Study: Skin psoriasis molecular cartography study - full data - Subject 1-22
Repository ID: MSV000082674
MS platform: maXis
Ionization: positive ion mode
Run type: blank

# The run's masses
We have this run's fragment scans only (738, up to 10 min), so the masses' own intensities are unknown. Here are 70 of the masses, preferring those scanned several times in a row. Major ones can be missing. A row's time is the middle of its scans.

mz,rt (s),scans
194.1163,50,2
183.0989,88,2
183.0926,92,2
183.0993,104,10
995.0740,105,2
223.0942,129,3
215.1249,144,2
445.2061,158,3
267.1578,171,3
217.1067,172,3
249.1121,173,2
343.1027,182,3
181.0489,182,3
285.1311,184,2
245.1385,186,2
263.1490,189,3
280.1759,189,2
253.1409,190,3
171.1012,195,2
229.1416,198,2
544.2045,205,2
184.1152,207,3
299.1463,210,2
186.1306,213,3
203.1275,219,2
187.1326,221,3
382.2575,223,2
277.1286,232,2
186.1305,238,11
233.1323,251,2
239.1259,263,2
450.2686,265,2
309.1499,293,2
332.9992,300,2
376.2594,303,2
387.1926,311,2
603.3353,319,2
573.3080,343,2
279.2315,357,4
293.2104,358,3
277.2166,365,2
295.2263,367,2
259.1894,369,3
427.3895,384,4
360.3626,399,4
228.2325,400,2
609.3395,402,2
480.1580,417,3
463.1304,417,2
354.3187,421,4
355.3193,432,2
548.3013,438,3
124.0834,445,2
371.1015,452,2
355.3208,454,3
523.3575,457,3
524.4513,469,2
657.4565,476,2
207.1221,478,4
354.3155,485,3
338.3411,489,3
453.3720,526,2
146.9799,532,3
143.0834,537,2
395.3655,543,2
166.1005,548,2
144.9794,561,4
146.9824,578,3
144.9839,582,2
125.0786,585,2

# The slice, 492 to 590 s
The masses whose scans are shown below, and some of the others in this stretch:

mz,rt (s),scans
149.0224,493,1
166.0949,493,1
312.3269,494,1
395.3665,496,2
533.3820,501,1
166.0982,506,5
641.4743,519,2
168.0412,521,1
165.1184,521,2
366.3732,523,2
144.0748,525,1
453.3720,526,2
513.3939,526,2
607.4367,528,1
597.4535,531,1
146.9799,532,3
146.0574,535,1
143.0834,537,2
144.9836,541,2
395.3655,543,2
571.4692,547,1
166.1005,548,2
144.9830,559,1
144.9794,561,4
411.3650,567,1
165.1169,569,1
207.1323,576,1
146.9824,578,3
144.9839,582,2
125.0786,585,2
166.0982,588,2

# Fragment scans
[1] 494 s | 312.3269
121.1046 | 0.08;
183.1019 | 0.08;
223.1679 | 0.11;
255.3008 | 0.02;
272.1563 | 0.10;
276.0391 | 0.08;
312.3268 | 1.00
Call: Best ion formula, uncertain: C20H42NO+. A better scan would help confirm this.

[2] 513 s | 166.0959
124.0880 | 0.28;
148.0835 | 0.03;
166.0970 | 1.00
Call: C8H12N3O+; most likely C8H11N3O as [M+H]+. No structure assigned.

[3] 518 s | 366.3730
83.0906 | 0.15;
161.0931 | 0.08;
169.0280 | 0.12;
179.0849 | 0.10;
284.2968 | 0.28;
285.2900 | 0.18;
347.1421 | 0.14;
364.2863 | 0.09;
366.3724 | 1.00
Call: Best ion formula, uncertain: C24H48NO+.

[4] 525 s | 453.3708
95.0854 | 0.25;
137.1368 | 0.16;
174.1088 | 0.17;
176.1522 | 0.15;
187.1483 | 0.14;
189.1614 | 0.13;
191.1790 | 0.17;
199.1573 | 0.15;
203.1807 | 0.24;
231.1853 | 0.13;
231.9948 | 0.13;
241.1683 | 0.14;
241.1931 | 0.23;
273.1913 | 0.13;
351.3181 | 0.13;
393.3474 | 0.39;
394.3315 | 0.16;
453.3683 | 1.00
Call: Best ion formula, uncertain: C31H49O2+. Some main peaks are unassigned, so the spectrum may be mixed.

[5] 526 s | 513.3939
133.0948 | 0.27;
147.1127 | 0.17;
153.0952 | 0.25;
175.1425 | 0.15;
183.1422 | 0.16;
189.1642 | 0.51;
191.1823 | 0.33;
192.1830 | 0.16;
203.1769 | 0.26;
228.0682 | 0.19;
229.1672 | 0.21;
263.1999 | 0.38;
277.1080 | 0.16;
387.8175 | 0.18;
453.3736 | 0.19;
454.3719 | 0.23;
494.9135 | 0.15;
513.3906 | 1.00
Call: Composition C33H53O4+; not identified further. A better scan would help confirm this. Some main peaks are unassigned, so the spectrum may be mixed.

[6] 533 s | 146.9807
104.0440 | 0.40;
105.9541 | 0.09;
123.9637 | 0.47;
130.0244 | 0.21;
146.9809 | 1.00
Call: Likely inorganic or metal-containing ion. Estimated probability 0.80.

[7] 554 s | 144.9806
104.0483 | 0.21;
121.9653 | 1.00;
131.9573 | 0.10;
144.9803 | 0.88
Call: Best ion formula, uncertain: C2H7ClO3P+. A better scan would help confirm this. Some main peaks are unassigned, so the spectrum may be mixed.

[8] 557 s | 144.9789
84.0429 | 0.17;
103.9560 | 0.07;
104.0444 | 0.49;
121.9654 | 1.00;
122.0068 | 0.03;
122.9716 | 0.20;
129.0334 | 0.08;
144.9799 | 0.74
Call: Likely inorganic or metal-containing ion. Estimated probability 0.80.

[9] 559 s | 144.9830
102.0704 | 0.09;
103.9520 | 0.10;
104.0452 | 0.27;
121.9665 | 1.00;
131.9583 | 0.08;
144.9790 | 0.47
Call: Best ion formula, uncertain: C5H2N2NaS+. A better scan would help confirm this. Some main peaks are unassigned, so the spectrum may be mixed.

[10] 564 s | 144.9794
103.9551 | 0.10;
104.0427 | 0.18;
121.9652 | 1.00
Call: Likely inorganic or metal-containing ion. Estimated probability 0.80.

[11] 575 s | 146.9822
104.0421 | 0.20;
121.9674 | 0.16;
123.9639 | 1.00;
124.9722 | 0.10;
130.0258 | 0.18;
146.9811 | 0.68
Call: Likely inorganic or metal-containing ion. Estimated probability 0.80.

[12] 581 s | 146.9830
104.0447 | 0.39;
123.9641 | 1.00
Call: Likely inorganic or metal-containing ion. Estimated probability 0.80.

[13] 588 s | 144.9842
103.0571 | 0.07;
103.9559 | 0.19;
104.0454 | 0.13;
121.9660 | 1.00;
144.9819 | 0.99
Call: Likely inorganic or metal-containing ion. Estimated probability 0.80.

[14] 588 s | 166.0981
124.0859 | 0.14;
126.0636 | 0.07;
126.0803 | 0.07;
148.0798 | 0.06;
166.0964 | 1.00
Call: Best ion formula, uncertain: C8H12N3O+. A better scan would help confirm this.

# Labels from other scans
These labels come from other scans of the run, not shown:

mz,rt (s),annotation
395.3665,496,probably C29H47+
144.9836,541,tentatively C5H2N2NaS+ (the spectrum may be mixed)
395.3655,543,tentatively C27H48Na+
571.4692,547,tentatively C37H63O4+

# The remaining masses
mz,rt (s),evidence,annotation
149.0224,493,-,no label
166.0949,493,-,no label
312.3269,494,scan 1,tentatively C20H42NO+
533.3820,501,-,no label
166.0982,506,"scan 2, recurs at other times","probably C8H11N3O [M+H]+ (perhaps background, or a peak's tail)"
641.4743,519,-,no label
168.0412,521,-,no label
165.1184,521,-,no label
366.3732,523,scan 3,tentatively C24H48NO+
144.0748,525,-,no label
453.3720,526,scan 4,tentatively C31H49O2+ (the spectrum may be mixed)
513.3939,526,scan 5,probably C33H53O4+ (the spectrum may be mixed)
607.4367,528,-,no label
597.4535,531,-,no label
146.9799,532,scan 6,probably an inorganic or metal-containing ion
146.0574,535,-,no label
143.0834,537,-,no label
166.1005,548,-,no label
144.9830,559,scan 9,tentatively C5H2N2NaS+ (the spectrum may be mixed)
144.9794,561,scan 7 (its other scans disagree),tentatively C2H7ClO3P+ (the spectrum may be mixed)
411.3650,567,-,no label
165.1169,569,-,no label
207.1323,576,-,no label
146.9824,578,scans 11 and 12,probably an inorganic or metal-containing ion
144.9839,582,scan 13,probably an inorganic or metal-containing ion
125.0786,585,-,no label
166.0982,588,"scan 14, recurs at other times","tentatively C8H12N3O+ (perhaps background, or a peak's tail)"